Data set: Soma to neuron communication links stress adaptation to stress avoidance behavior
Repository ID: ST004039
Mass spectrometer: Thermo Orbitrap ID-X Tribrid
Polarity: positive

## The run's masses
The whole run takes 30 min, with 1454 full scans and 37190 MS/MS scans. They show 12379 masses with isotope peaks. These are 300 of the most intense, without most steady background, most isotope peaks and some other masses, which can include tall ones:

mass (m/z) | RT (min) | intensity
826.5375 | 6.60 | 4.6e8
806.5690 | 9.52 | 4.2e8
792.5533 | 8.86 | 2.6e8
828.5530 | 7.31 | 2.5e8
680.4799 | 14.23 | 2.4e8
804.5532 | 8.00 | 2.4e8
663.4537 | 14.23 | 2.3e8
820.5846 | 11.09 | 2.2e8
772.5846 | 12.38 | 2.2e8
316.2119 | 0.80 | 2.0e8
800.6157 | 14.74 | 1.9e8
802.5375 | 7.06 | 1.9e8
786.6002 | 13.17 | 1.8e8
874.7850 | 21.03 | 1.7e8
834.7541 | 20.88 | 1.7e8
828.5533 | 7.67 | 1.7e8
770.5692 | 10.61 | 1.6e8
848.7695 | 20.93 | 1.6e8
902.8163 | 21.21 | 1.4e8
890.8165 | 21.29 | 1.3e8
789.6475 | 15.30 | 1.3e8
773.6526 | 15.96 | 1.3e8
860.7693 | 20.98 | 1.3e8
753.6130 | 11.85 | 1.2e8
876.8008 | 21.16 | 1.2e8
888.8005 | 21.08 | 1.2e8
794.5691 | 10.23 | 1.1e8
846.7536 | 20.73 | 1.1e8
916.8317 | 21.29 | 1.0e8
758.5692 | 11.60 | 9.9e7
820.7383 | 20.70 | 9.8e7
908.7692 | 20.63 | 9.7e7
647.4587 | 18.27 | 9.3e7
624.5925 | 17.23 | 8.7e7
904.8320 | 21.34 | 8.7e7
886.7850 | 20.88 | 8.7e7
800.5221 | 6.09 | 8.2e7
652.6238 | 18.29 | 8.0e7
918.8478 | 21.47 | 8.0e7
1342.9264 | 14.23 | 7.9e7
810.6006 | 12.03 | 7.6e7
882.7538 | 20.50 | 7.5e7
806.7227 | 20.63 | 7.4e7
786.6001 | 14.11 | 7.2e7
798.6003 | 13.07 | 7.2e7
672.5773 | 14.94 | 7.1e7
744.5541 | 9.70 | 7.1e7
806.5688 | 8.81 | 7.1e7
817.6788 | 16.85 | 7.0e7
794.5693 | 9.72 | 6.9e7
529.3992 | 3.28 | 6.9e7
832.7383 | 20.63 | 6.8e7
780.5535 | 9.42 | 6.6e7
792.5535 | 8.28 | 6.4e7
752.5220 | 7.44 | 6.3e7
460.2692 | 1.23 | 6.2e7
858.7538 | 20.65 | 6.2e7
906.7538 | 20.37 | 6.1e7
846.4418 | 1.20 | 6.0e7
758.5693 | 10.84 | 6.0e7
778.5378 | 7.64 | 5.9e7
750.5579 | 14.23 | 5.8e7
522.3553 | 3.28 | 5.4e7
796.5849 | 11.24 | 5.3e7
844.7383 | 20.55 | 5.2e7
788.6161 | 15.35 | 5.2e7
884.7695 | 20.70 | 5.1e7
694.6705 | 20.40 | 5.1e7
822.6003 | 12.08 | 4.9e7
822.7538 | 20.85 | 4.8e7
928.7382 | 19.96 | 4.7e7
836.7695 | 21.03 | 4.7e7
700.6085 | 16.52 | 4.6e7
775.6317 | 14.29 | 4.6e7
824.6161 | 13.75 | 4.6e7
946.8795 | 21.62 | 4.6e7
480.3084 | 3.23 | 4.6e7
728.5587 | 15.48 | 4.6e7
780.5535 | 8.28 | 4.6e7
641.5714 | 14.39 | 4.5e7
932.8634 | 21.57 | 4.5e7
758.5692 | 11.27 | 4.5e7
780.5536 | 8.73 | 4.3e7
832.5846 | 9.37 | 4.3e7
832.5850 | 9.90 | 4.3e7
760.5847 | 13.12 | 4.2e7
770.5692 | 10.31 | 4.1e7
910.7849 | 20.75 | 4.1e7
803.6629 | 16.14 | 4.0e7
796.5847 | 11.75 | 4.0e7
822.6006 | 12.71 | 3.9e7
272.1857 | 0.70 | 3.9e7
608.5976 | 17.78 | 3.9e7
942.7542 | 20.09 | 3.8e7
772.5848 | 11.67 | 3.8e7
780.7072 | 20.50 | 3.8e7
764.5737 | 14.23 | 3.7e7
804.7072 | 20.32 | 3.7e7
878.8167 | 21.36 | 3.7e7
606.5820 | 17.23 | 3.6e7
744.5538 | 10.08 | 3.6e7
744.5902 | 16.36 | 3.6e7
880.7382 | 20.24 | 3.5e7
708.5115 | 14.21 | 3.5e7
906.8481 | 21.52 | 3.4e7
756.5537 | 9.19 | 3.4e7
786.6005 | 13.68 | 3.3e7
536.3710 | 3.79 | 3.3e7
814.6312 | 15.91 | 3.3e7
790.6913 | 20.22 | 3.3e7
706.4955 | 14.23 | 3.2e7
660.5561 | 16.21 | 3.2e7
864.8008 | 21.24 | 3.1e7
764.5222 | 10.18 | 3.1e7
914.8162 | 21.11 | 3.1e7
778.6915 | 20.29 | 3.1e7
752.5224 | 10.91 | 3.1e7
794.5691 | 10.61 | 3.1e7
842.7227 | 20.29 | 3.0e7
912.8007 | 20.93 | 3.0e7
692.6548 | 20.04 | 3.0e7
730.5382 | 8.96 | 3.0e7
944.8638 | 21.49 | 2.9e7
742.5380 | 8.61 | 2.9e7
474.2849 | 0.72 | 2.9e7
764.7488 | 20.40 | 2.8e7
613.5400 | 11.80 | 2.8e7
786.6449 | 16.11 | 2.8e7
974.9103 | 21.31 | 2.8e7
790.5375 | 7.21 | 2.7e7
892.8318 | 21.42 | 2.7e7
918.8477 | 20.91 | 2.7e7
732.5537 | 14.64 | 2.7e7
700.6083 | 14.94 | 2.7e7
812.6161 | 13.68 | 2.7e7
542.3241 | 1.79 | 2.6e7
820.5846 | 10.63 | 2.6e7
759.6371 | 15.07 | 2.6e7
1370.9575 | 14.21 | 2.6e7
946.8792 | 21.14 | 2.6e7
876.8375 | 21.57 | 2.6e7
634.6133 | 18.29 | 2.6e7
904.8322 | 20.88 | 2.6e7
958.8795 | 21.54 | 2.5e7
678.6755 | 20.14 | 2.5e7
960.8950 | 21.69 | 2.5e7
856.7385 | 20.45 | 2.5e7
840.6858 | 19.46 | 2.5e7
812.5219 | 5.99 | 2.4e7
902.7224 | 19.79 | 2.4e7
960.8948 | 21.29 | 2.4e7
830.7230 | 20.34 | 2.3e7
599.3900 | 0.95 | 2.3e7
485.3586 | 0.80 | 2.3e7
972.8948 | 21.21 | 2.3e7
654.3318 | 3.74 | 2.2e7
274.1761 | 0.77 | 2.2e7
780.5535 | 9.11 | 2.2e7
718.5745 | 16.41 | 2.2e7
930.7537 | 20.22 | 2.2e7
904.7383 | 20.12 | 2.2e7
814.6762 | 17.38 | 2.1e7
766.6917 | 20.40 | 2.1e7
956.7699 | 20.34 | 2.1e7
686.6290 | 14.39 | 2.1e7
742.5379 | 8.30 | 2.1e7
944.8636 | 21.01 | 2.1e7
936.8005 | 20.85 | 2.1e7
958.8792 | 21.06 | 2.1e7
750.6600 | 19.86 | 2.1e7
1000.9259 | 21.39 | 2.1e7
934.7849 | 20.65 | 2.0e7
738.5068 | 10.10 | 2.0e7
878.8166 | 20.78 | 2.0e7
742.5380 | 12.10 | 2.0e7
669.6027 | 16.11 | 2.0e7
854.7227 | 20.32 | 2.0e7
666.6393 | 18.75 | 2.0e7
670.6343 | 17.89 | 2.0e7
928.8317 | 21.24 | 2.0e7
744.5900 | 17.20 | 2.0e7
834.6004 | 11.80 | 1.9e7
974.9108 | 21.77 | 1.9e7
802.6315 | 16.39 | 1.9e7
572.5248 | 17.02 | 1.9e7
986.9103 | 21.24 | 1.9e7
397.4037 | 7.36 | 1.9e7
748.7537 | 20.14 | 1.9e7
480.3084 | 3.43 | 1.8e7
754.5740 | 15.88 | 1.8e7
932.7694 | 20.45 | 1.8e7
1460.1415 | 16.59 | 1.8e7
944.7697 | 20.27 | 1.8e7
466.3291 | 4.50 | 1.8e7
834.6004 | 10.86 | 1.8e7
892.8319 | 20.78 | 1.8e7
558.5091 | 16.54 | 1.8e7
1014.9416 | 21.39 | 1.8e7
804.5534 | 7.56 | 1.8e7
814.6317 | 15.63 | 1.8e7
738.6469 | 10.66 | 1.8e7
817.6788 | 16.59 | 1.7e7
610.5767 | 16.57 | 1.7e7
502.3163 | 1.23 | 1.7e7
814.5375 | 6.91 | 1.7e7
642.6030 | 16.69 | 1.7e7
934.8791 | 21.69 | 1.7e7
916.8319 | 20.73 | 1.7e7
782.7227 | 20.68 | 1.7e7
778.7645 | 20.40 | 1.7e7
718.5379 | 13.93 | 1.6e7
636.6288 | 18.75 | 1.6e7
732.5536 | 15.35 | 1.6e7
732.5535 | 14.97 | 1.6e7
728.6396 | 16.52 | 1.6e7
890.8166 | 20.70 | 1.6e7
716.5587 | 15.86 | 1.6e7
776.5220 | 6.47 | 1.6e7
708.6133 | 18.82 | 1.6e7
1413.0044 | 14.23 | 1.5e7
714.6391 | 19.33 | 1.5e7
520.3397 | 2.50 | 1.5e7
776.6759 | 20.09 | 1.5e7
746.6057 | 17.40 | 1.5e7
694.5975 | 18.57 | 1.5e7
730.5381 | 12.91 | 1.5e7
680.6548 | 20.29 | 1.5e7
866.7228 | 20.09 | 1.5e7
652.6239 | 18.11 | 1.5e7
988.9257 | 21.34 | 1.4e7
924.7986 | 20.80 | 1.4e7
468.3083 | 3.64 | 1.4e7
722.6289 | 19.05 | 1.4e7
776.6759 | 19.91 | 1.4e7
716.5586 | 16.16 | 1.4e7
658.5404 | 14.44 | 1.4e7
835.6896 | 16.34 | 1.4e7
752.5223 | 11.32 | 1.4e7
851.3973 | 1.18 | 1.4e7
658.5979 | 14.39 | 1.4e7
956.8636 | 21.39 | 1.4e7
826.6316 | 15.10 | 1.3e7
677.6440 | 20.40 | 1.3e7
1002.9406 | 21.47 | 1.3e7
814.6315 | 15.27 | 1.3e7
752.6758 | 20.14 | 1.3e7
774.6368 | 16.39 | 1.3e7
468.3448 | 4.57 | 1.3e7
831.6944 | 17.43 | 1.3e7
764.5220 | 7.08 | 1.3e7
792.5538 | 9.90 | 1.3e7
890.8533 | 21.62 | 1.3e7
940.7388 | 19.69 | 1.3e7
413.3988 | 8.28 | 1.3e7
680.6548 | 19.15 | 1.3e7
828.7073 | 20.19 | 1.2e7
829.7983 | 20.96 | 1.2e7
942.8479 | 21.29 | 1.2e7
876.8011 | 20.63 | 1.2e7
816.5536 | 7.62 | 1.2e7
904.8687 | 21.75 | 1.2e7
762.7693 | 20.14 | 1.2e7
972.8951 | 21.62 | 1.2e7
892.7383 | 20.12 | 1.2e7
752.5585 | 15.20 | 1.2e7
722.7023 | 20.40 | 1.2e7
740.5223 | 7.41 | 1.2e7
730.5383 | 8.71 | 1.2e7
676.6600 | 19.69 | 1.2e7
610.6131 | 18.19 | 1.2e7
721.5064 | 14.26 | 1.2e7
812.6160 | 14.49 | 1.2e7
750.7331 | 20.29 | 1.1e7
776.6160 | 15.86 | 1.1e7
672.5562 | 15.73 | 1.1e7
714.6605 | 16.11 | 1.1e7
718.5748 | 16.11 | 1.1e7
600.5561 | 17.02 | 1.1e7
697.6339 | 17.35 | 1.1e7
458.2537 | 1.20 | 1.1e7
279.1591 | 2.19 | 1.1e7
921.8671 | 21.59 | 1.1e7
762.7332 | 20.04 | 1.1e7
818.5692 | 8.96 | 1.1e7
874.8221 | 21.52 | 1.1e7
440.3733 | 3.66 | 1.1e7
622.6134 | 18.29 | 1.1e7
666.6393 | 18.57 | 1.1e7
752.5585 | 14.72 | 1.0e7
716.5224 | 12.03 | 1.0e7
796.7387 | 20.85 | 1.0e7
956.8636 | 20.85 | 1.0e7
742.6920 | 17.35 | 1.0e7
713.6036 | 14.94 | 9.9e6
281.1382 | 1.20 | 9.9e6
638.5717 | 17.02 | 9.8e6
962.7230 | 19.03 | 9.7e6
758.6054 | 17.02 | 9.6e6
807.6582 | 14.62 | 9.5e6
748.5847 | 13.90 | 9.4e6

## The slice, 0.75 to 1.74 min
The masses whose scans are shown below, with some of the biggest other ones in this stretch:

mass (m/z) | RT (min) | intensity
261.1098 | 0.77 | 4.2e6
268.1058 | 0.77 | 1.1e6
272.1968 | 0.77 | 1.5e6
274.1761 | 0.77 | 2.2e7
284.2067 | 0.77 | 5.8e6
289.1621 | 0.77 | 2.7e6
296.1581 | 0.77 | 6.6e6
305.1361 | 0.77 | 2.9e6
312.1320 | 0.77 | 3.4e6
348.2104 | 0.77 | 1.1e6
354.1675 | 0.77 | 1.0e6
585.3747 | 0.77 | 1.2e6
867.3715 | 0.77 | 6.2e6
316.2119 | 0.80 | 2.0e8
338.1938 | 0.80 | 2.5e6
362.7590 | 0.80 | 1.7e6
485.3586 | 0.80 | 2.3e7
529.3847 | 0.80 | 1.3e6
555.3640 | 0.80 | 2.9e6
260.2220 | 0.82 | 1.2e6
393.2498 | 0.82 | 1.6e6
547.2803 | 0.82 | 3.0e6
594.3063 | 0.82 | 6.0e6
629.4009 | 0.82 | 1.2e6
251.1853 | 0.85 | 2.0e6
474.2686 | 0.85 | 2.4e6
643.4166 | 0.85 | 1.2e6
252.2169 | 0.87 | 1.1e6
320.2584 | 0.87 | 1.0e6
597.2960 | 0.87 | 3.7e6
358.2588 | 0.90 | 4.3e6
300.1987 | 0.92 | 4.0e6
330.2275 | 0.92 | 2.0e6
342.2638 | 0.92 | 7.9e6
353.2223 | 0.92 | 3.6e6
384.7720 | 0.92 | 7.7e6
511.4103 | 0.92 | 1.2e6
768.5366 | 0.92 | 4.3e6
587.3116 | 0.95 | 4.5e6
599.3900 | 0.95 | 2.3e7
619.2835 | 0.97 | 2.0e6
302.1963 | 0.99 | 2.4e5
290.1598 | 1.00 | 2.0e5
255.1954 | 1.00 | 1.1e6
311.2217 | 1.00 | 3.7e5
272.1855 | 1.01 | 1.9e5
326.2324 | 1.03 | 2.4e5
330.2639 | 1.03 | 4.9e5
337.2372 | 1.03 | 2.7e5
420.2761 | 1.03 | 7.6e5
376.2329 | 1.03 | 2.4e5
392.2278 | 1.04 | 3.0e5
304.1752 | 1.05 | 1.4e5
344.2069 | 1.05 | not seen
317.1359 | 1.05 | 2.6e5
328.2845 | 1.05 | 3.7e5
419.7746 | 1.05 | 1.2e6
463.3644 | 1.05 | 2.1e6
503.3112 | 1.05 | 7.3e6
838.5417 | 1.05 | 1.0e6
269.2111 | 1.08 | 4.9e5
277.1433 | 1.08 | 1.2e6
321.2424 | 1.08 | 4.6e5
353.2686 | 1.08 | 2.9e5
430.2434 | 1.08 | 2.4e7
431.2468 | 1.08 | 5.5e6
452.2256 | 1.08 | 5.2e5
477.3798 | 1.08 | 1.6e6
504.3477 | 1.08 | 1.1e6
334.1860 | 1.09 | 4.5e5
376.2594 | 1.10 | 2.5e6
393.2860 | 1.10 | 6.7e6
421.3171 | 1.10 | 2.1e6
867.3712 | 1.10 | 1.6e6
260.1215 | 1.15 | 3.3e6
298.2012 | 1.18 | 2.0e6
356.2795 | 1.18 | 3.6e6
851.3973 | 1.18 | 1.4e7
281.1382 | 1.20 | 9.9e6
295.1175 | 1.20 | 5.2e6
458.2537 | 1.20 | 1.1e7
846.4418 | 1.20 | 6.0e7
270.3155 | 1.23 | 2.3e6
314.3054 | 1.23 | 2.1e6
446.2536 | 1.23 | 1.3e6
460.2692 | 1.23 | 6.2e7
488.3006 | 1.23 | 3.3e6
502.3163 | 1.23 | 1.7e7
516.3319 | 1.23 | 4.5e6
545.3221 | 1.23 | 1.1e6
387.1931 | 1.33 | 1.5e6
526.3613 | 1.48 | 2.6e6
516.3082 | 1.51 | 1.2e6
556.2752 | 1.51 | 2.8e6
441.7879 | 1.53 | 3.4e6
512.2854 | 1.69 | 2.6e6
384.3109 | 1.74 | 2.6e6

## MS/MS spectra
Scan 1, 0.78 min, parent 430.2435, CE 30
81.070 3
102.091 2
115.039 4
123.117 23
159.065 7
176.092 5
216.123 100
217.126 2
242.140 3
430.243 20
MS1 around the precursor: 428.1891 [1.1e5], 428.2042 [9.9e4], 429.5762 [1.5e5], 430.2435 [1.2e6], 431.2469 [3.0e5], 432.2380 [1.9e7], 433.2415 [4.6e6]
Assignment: [M+H]+ of C21H35NO8, probably COC(=O)CCC(=O)OCCN1C(C)(C)CC(OC(=O)CCC(=O)OC)CC1(C)C. Likely class: Carboxylic acids and derivatives.
Chance of each structure for C21H35NO8 [M+H]+: COC(=O)CCC(=O)OCCN1C(C)(C)CC(OC(=O)CCC(=O)OC)CC1(C)C 0.77; not listed 0.23
Assigned peaks: 115.039 = C5H7O3+ (*C(=O)CCC(=O)OC); 123.117 = C9H15+; 159.065 = C7H11O4+ (*CCOC(=O)CCC(=O)OC); 216.123 = C10H18NO4+; 430.243 = precursor

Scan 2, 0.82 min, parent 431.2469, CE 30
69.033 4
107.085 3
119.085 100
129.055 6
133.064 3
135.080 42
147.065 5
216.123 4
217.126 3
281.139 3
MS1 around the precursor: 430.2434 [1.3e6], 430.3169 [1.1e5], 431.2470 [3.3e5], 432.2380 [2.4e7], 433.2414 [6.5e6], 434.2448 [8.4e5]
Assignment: Ion formula C21H36NO8+; adduct and structure open. The selected precursor is its M+1 isotope peak.

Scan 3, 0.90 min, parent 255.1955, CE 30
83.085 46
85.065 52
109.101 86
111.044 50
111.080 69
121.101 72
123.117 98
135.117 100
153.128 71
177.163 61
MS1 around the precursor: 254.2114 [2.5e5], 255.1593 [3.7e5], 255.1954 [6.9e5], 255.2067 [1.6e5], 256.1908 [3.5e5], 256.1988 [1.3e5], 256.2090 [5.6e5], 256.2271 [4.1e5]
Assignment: Low-mass fragments fit 135.117 C10H15+, 123.117 C9H15+, 121.101 C9H13+, 111.080 C7H11O+, 111.044 C6H7O2+, 109.101 C8H13+, 85.065 C5H9O+, 83.085 C6H11+. The spectrum may be mixed.

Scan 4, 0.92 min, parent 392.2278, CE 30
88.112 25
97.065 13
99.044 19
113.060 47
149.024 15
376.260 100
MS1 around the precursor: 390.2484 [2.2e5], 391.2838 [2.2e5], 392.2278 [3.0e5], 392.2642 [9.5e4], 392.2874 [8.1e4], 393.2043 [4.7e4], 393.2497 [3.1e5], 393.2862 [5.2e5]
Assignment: Ion formula probably C18H34NO8+. The call may need more than this one scan.
Assigned peaks: 97.065 = C6H9O+; 99.044 = C5H7O2+; 113.060 = C6H9O2+; 149.024 = C8H5O3+

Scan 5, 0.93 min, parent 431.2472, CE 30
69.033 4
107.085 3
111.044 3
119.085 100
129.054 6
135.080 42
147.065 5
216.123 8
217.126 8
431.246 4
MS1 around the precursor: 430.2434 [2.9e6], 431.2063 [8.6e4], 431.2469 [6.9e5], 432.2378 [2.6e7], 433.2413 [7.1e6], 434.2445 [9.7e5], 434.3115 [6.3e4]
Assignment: Ion formula C21H36NO8+; adduct and structure open. The selected precursor is its M+1 isotope peak.

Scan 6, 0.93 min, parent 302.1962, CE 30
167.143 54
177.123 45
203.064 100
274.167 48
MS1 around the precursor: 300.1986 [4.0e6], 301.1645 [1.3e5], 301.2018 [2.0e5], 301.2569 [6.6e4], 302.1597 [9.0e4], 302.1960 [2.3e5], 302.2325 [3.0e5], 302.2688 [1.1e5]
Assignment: Ion formula probably C15H28NO5+. A better scan would help confirm this. Much of the strong signal is not assigned to this ion. The spectrum may be mixed.

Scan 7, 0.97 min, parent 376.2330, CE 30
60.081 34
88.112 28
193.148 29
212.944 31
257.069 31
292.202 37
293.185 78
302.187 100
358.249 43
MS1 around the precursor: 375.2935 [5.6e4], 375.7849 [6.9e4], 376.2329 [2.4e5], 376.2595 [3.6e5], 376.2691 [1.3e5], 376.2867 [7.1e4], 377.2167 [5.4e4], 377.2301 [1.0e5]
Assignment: Ion formula probably C18H34NO7+. This ion alone may not settle the call. The spectrum may be mixed.

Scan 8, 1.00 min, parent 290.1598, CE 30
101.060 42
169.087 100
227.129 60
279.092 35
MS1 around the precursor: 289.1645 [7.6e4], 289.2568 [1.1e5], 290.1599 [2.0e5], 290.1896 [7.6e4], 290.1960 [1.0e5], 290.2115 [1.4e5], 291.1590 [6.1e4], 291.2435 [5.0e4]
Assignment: Ion formula C13H24NO6+; adduct and structure open. A better scan would help confirm this. The spectrum may be mixed.
Assigned peaks: 101.060 = C5H9O2+ (loss of C8H15NO4); 169.087 = C9H13O3+ (loss of C4H11NO3)

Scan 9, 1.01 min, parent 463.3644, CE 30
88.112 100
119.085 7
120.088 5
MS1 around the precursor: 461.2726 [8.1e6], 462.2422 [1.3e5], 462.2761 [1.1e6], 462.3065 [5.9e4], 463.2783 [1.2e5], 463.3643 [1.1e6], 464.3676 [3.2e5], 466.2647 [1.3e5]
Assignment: Formula candidates: C26H47N4O3+ 0.82. Top candidate: [M+H]+ of C26H46N4O3. If C26H47N4O3+: fragments: 119.085 C9H11+, 88.112 C5H14N+.

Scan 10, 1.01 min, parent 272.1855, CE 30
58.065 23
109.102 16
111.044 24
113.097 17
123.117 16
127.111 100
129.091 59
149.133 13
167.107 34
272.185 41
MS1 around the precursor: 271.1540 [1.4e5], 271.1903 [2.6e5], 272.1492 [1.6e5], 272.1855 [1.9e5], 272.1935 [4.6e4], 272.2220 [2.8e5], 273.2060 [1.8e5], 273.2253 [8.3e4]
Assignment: Ion formula probably C14H26NO4+. The spectrum may be mixed.
Assigned peaks: 109.102 = C8H13+ (loss of C6H13NO4); 111.044 = C6H7O2+ (loss of C8H19NO2); 113.097 = C7H13O+ (loss of C7H13NO3); 123.117 = C9H15+ (loss of C5H11NO4); 127.111 = C8H15O+ (loss of C6H11NO3); 129.091 = C7H13O2+ (loss of C7H13NO2); 149.133 = C11H17+ (loss of C3H9NO4); 167.107 = C10H15O2+ (loss of C4H11NO2); 272.185 = precursor

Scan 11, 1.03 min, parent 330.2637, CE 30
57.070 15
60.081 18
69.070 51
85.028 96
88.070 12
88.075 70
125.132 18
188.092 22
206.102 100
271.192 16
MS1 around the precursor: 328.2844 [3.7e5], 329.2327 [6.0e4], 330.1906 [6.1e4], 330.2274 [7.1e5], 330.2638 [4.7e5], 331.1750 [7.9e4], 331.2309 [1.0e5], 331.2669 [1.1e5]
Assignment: Low-mass fragments fit 125.132 C9H17+, 88.075 C4H10NO+, 85.028 C4H5O2+, 69.070 C5H9+, 60.081 C3H10N+, 57.070 C4H9+. Often a marker: 85.028 (the acylcarnitine marker); isomers are possible. The spectrum may be mixed.

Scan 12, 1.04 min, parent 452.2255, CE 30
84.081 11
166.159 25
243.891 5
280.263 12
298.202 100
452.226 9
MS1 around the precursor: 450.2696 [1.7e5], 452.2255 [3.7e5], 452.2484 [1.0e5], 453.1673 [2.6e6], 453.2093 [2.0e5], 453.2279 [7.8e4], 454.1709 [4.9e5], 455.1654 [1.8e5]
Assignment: This mass peaks at the same time as that of scan 1, and the two masses fit one molecule, C21H35NO8, as [M+H]+ there and [M+Na]+ here. The ion is then C21H35NNaO8+.
Chance of each structure for C21H35NO8 [M+Na]+: COC(=O)CCC(=O)OCCN1C(C)(C)CC(OC(=O)CCC(=O)OC)CC1(C)C 0.37; not listed 0.63
Assigned peaks: 84.081 = C5H10N+; 166.159 = C11H20N+; 280.263 = C18H34NO+ (loss of C3HNaO7); 298.202 = C16H28NO4+ (loss of C5H7NaO4); 452.226 = precursor

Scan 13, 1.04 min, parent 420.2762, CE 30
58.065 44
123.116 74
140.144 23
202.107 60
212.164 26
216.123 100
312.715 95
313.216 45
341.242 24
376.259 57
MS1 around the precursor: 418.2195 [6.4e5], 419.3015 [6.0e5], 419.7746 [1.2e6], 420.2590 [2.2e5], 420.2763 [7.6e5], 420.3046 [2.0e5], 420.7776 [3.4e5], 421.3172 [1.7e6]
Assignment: Low-mass fragments fit 140.144 C9H18N+, 123.116 C9H15+, 58.065 C3H8N+. The spectrum may be mixed.

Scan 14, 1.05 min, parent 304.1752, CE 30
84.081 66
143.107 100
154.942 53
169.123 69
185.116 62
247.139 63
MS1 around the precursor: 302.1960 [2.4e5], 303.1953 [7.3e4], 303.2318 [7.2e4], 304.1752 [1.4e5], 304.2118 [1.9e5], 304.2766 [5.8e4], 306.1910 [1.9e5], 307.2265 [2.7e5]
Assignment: Ion formula probably C14H26NO6+. A better scan would help confirm this. The spectrum may be mixed.
Assigned peaks: 84.081 = C5H10N+; 143.107 = C8H15O2+ (loss of C6H11NO4); 185.116 = C10H17O3+ (loss of C4H9NO3)

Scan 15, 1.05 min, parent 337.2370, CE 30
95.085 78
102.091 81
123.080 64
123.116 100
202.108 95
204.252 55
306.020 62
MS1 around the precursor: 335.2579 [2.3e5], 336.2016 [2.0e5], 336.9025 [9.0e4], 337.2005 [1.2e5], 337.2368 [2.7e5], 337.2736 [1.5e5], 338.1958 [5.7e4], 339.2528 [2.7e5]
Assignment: Ion formula C20H33O4+; adduct and structure open. A better scan would help confirm this. Much of the strong signal is not assigned to this ion. The spectrum may be mixed.

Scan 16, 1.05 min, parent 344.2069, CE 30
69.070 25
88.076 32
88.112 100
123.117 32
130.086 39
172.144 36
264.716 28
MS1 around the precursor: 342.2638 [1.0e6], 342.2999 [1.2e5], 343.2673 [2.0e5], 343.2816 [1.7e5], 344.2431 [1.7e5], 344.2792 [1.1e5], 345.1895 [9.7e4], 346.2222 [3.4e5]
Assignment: Ion formula probably C17H30NO6+. A better scan would help confirm this.
Assigned peaks: 69.070 = C5H9+; 88.076 = C4H10NO+; 88.112 = C5H14N+; 123.117 = C9H15+; 130.086 = C6H12NO2+

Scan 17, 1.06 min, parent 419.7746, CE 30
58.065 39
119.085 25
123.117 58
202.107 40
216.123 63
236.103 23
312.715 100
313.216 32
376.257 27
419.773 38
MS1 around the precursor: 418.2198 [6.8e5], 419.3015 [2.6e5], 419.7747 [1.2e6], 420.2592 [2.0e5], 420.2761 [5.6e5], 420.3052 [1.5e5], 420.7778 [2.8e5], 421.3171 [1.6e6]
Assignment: Low-mass fragments fit 123.117 C9H15+, 119.085 C9H11+, 58.065 C3H8N+.

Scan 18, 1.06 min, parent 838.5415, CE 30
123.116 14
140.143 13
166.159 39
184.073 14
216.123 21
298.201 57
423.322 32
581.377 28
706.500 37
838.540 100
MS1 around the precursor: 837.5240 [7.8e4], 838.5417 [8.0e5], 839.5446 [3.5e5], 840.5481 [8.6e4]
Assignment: Mass differences fit C5H8O4 to 706.500. Low-mass fragments fit 166.159 C11H20N+, 140.143 C9H18N+.

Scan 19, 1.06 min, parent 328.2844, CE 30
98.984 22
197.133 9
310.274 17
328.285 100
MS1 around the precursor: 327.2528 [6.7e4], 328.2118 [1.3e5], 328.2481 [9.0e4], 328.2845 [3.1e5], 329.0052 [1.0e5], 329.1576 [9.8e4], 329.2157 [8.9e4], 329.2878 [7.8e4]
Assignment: Ion formula probably C19H38NO3+. The spectrum may be mixed.

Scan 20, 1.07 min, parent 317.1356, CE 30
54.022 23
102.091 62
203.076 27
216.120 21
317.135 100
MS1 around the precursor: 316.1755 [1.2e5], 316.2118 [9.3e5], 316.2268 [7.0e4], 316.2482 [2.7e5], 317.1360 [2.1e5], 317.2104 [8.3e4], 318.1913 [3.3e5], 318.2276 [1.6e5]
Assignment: Ion formula C16H22NaO5+; adduct and structure open. This ion alone may not settle the call.

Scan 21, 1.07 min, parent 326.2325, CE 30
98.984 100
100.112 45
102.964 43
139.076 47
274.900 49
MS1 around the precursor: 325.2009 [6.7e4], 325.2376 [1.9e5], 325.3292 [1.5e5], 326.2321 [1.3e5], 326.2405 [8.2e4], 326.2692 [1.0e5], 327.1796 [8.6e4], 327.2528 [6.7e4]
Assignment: Ion formula C18H32NO4+; adduct and structure open. A better scan would help confirm this. Much of the strong signal is not assigned to this ion. The spectrum may be mixed.

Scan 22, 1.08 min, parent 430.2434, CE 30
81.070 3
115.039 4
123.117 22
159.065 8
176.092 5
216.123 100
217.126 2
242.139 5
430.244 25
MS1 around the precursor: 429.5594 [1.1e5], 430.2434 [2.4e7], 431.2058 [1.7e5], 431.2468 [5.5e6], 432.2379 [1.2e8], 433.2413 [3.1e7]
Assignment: Ion formula C21H36NO8+; adduct and structure open. Likely class: Carboxylic acids and derivatives.
Assigned peaks: 115.039 = C5H7O3+; 123.117 = C9H15+; 159.065 = C7H11O4+; 176.092 = C7H14NO4+; 216.123 = C10H18NO4+; 242.139 = C12H20NO4+ (loss of C9H16O4); 430.244 = precursor

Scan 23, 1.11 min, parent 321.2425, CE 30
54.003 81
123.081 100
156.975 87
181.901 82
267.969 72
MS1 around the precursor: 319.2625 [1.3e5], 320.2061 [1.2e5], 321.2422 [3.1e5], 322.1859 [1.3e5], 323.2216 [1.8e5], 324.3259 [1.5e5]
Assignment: Ion formula probably C20H33O3+. Much of the strong signal is not assigned to this ion.

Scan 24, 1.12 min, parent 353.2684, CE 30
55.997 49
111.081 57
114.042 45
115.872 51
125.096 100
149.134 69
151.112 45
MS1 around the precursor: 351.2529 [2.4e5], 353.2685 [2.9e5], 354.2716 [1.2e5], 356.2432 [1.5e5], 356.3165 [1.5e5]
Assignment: Ion formula probably C21H37O4+. A better scan would help confirm this.

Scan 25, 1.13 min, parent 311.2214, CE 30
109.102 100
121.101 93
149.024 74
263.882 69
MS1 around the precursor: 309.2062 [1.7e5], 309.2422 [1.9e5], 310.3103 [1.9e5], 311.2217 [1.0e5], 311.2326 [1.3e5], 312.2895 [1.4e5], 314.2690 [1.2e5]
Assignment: Ion formula probably C18H31O4+. A better scan would help confirm this. The spectrum may be mixed.
Assigned peaks: 109.102 = C8H13+; 121.101 = C9H13+ (loss of C9H18O4)

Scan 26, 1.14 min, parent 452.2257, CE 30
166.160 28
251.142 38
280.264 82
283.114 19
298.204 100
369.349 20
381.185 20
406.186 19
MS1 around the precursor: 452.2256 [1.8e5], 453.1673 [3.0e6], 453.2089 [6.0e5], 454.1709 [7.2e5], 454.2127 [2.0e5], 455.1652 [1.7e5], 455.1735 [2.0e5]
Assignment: This mass peaks at the same time as that of scan 1, and together they fit one molecule, C21H35NO8, as [M+H]+ there and [M+Na]+ here. The ion is then C21H35NNaO8+.

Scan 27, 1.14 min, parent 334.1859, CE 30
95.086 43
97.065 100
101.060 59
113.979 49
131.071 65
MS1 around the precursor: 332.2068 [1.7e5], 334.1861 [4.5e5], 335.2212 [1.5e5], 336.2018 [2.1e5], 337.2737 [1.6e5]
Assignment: Likely formula C15H24O7 ([M+NH4]+, ion C15H28NO7+). A better scan would help confirm this.
Assigned peaks: 95.086 = C7H11+; 97.065 = C6H9O+; 101.060 = C5H9O2+; 131.071 = C6H11O3+

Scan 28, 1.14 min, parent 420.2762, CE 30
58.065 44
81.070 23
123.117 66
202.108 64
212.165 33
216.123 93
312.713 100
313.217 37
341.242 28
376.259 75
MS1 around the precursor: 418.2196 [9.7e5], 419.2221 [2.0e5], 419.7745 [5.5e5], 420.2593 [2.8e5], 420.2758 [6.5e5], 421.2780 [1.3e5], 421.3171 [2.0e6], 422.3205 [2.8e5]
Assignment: Low-mass fragments fit 123.117 C9H15+, 81.070 C6H9+, 58.065 C3H8N+. The spectrum may be mixed.

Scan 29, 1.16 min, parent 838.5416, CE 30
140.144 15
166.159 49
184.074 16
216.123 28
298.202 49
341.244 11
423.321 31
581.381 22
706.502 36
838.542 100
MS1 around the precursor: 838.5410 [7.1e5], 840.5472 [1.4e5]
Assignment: Low-mass fragments fit 166.159 C11H20N+.

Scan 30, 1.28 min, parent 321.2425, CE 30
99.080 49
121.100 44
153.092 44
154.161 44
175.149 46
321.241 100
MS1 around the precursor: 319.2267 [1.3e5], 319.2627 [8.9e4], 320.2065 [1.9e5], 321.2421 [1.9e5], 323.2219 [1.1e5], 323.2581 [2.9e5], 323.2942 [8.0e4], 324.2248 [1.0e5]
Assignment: Likely formula C20H32O3 ([M+H]+, ion C20H33O3+).

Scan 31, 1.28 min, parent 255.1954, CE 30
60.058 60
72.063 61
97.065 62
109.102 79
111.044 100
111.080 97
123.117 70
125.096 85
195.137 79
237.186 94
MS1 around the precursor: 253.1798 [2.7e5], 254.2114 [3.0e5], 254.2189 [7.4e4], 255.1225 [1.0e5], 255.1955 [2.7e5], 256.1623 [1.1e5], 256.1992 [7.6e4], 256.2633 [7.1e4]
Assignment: Likely formula C15H26O3 ([M+H]+, ion C15H27O3+).
Assigned peaks: 97.065 = C6H9O+ (loss of C9H18O2); 109.102 = C8H13+ (loss of C7H14O3); 111.044 = C6H7O2+ (loss of C9H20O); 111.080 = C7H11O+ (loss of C8H16O2); 123.117 = C9H15+ (loss of C6H12O3); 125.096 = C8H13O+ (loss of C7H14O2); 195.137 = C12H19O2+ (loss of C3H8O)

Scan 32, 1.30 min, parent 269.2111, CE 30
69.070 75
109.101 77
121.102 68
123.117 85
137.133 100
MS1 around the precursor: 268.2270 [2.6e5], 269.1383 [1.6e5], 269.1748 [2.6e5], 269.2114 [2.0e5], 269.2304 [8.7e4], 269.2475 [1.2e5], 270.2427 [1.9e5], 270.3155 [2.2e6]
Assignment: Ion formula C16H29O3+; adduct and structure open.
Assigned peaks: 69.070 = C5H9+; 109.101 = C8H13+ (loss of C8H16O3); 121.102 = C9H13+ (loss of C7H16O3); 123.117 = C9H15+ (loss of C7H14O3); 137.133 = C10H17+ (loss of C6H12O3)

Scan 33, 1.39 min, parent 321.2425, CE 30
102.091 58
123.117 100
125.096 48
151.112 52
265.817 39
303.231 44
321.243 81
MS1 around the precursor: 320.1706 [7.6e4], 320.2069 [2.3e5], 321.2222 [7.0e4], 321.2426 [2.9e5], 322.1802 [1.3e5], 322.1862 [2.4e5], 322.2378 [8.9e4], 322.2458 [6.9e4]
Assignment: Ion formula probably C20H33O3+.
Chance of each structure for C20H32O3 [M+H]+: CC1CCC2C(C)(C)CCCC2(C)C1(O)CCC1=CCOC1=O 0.10; not listed 0.90
Assigned peaks: 123.117 = C9H15+ (loss of C11H18O3); 125.096 = C8H13O+ (loss of C12H20O2); 151.112 = C10H15O+ (loss of C10H18O2); 303.231 = C20H31O2+ (loss of H2O); 321.243 = precursor

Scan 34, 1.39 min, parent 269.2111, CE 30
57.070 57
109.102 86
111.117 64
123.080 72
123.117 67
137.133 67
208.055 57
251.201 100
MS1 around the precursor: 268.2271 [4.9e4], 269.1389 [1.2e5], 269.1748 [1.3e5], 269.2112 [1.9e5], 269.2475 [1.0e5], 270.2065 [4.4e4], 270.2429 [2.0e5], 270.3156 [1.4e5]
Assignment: Ion formula probably C16H29O3+. The spectrum may be mixed.
Assigned peaks: 57.070 = C4H9+; 109.102 = C8H13+ (loss of C8H16O3); 111.117 = C8H15+ (loss of C8H14O3); 123.080 = C8H11O+ (loss of C8H18O2); 123.117 = C9H15+ (loss of C7H14O3); 137.133 = C10H17+ (loss of C6H12O3)

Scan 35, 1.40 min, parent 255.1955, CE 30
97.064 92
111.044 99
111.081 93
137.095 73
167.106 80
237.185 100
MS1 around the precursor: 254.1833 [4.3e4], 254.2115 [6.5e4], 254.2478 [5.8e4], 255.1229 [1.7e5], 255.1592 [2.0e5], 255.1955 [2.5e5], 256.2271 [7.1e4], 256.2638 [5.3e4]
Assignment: Likely formula C15H26O3 ([M+H]+, ion C15H27O3+). The spectrum may be mixed.
Assigned peaks: 97.064 = C6H9O+ (loss of C9H18O2); 111.044 = C6H7O2+ (loss of C9H20O); 111.081 = C7H11O+ (loss of C8H16O2); 137.095 = C9H13O+ (loss of C6H14O2); 167.106 = C10H15O2+ (loss of C5H12O); 237.185 = C15H25O2+ (loss of H2O)

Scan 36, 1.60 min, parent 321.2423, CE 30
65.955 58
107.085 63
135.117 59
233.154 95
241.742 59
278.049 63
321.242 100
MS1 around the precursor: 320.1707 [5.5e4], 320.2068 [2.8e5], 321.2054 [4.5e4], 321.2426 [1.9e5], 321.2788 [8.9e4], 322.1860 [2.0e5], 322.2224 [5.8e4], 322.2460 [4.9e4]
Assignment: Ion formula C20H33O3+; adduct and structure open. The spectrum may be mixed.

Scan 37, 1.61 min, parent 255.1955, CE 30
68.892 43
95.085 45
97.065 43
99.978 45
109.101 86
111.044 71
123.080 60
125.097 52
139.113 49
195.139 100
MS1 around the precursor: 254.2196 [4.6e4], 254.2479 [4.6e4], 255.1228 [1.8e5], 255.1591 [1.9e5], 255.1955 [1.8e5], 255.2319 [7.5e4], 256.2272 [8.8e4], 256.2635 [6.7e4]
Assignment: Ion formula probably C15H27O3+. The spectrum may be mixed.
Assigned peaks: 95.085 = C7H11+ (loss of C8H16O3); 97.065 = C6H9O+ (loss of C9H18O2); 109.101 = C8H13+ (loss of C7H14O3); 111.044 = C6H7O2+ (loss of C9H20O); 123.080 = C8H11O+ (loss of C7H16O2); 125.097 = C8H13O+ (loss of C7H14O2)

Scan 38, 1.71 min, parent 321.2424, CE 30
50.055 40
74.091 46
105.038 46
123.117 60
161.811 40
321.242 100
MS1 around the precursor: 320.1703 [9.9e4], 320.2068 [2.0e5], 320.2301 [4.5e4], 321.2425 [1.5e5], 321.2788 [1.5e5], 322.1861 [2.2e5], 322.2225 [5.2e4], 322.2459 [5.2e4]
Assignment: Ion formula probably C20H33O3+. Much of the strong signal is not assigned to this ion. The spectrum may be mixed.

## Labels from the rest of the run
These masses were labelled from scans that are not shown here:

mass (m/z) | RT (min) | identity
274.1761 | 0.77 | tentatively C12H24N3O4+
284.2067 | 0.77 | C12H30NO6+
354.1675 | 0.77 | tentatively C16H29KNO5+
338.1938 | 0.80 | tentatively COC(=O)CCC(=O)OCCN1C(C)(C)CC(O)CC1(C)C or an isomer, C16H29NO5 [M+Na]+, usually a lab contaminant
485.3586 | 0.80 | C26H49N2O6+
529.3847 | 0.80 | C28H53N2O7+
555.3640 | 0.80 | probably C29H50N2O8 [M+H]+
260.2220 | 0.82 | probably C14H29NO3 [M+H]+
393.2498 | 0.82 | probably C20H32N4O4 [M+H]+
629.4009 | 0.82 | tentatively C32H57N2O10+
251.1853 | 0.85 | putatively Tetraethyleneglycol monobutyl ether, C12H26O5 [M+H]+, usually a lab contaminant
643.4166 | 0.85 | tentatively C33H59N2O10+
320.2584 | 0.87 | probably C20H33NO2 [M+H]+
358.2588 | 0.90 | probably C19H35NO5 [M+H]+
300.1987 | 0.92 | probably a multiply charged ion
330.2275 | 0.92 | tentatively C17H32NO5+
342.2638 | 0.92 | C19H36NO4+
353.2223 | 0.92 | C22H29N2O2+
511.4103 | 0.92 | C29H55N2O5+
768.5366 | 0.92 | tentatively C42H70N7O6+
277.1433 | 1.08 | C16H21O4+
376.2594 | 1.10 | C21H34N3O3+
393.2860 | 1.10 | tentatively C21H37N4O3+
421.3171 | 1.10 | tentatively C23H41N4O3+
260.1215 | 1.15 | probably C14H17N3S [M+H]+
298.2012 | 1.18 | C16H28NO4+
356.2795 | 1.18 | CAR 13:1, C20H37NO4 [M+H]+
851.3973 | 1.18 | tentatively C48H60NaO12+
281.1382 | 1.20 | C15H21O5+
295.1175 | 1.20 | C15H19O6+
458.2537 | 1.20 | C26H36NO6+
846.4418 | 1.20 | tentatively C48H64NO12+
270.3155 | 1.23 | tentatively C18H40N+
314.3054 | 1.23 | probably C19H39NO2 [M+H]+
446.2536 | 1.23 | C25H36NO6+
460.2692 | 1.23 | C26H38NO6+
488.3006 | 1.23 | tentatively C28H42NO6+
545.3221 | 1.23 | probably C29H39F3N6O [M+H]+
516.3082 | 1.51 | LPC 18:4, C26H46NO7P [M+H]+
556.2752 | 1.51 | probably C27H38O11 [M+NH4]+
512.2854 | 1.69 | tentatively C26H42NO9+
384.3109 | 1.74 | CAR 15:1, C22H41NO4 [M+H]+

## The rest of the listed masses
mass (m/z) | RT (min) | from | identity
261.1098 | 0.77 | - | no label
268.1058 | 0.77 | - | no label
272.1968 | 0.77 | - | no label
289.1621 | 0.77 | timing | probably [M+Na]+ of the molecule that gives 284.2067 (C12H26O6)
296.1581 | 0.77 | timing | probably [M+Na]+ of the molecule that gives 274.1761 (tentatively C12H23N3O4)
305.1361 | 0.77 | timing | probably [M+K]+ of the molecule that gives 284.2067 (C12H26O6)
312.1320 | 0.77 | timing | probably [M+K]+ of the molecule that gives 274.1761 (tentatively C12H23N3O4)
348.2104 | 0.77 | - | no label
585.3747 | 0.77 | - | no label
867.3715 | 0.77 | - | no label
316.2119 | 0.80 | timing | probably [M+H]+ of the molecule that gives 338.1938 (tentatively COC(=O)CCC(=O)OCCN1C(C)(C)CC(O)CC1(C)C or an isomer), usually a lab contaminant
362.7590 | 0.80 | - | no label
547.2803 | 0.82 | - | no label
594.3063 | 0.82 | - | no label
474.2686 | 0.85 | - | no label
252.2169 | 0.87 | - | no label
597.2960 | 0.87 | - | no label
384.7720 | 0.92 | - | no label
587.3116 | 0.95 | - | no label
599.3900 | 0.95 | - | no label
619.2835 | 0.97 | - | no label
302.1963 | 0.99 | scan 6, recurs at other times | tentatively C15H28NO5+ (the spectrum may be mixed) (perhaps background, or a peak's tail)
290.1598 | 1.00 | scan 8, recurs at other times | probably C13H24NO6+ (the spectrum may be mixed) (perhaps background, or a peak's tail)
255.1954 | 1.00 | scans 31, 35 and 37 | probably C15H26O3 [M+H]+
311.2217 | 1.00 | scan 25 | tentatively C18H31O4+ (the spectrum may be mixed)
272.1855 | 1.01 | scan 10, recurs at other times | tentatively C14H26NO4+ (the spectrum may be mixed) (perhaps background, or a peak's tail)
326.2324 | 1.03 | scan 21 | probably C18H32NO4+ (the spectrum may be mixed)
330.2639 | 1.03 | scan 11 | no label
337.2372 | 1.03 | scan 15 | probably C20H33O4+ (the spectrum may be mixed)
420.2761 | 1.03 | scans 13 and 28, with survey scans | probably an isotope peak of 419.7746
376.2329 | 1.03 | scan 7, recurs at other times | tentatively C18H34NO7+ (the spectrum may be mixed) (perhaps background, or a peak's tail)
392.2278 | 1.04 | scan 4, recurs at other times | tentatively C18H34NO8+ (perhaps background, or a peak's tail)
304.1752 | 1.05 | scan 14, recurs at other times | tentatively C14H26NO6+ (the spectrum may be mixed) (perhaps background, or a peak's tail)
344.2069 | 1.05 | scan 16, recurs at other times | tentatively C17H30NO6+ (not in the survey scan, so doubtful) (perhaps background, or a peak's tail)
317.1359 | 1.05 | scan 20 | probably C16H22NaO5+
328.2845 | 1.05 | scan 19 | tentatively C19H38NO3+ (the spectrum may be mixed)
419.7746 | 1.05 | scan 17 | no label
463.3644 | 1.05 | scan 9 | no label
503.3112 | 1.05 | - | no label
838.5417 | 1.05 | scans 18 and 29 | no label
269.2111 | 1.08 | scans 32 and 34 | C16H29O3+
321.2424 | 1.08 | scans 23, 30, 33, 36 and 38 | probably C20H32O3 [M+H]+
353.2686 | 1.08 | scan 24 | tentatively C21H37O4+
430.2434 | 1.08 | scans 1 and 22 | likely COC(=O)CCC(=O)OCCN1C(C)(C)CC(OC(=O)CCC(=O)OC)CC1(C)C, C21H35NO8 [M+H]+, usually a lab contaminant
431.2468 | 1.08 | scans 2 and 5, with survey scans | probably an isotope peak of 430.2434
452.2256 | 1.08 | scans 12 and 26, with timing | probably [M+Na]+ of the molecule that gives 430.2434 (C21H35NO8), usually a lab contaminant
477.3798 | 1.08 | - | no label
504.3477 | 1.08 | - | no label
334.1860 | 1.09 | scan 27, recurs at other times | probably C15H24O7 [M+NH4]+ (perhaps background, or a peak's tail)
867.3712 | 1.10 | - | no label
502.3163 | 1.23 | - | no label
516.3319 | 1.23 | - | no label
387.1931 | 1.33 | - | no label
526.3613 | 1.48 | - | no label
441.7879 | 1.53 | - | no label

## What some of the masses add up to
- At 0.77 min, 3 masses probably come from one molecule, C12H23N3O4: 274.1761 [M+H]+, 296.1581 [M+Na]+ and 312.1320 [M+K]+.
- At 0.77 min, 3 masses probably come from one molecule, C12H26O6: 284.2067 [M+NH4]+, 289.1621 [M+Na]+ and 305.1361 [M+K]+.
- At 0.80 min, 2 masses probably come from one molecule, tentatively COC(=O)CCC(=O)OCCN1C(C)(C)CC(O)CC1(C)C or an isomer (C16H29NO5), usually a lab contaminant: 338.1938 [M+Na]+ and 316.2119 [M+H]+.
- At 1.08 min, 2 masses probably come from one molecule, likely COC(=O)CCC(=O)OCCN1C(C)(C)CC(OC(=O)CCC(=O)OC)CC1(C)C (C21H35NO8), usually a lab contaminant: 430.2434 [M+H]+ and 452.2256 [M+Na]+.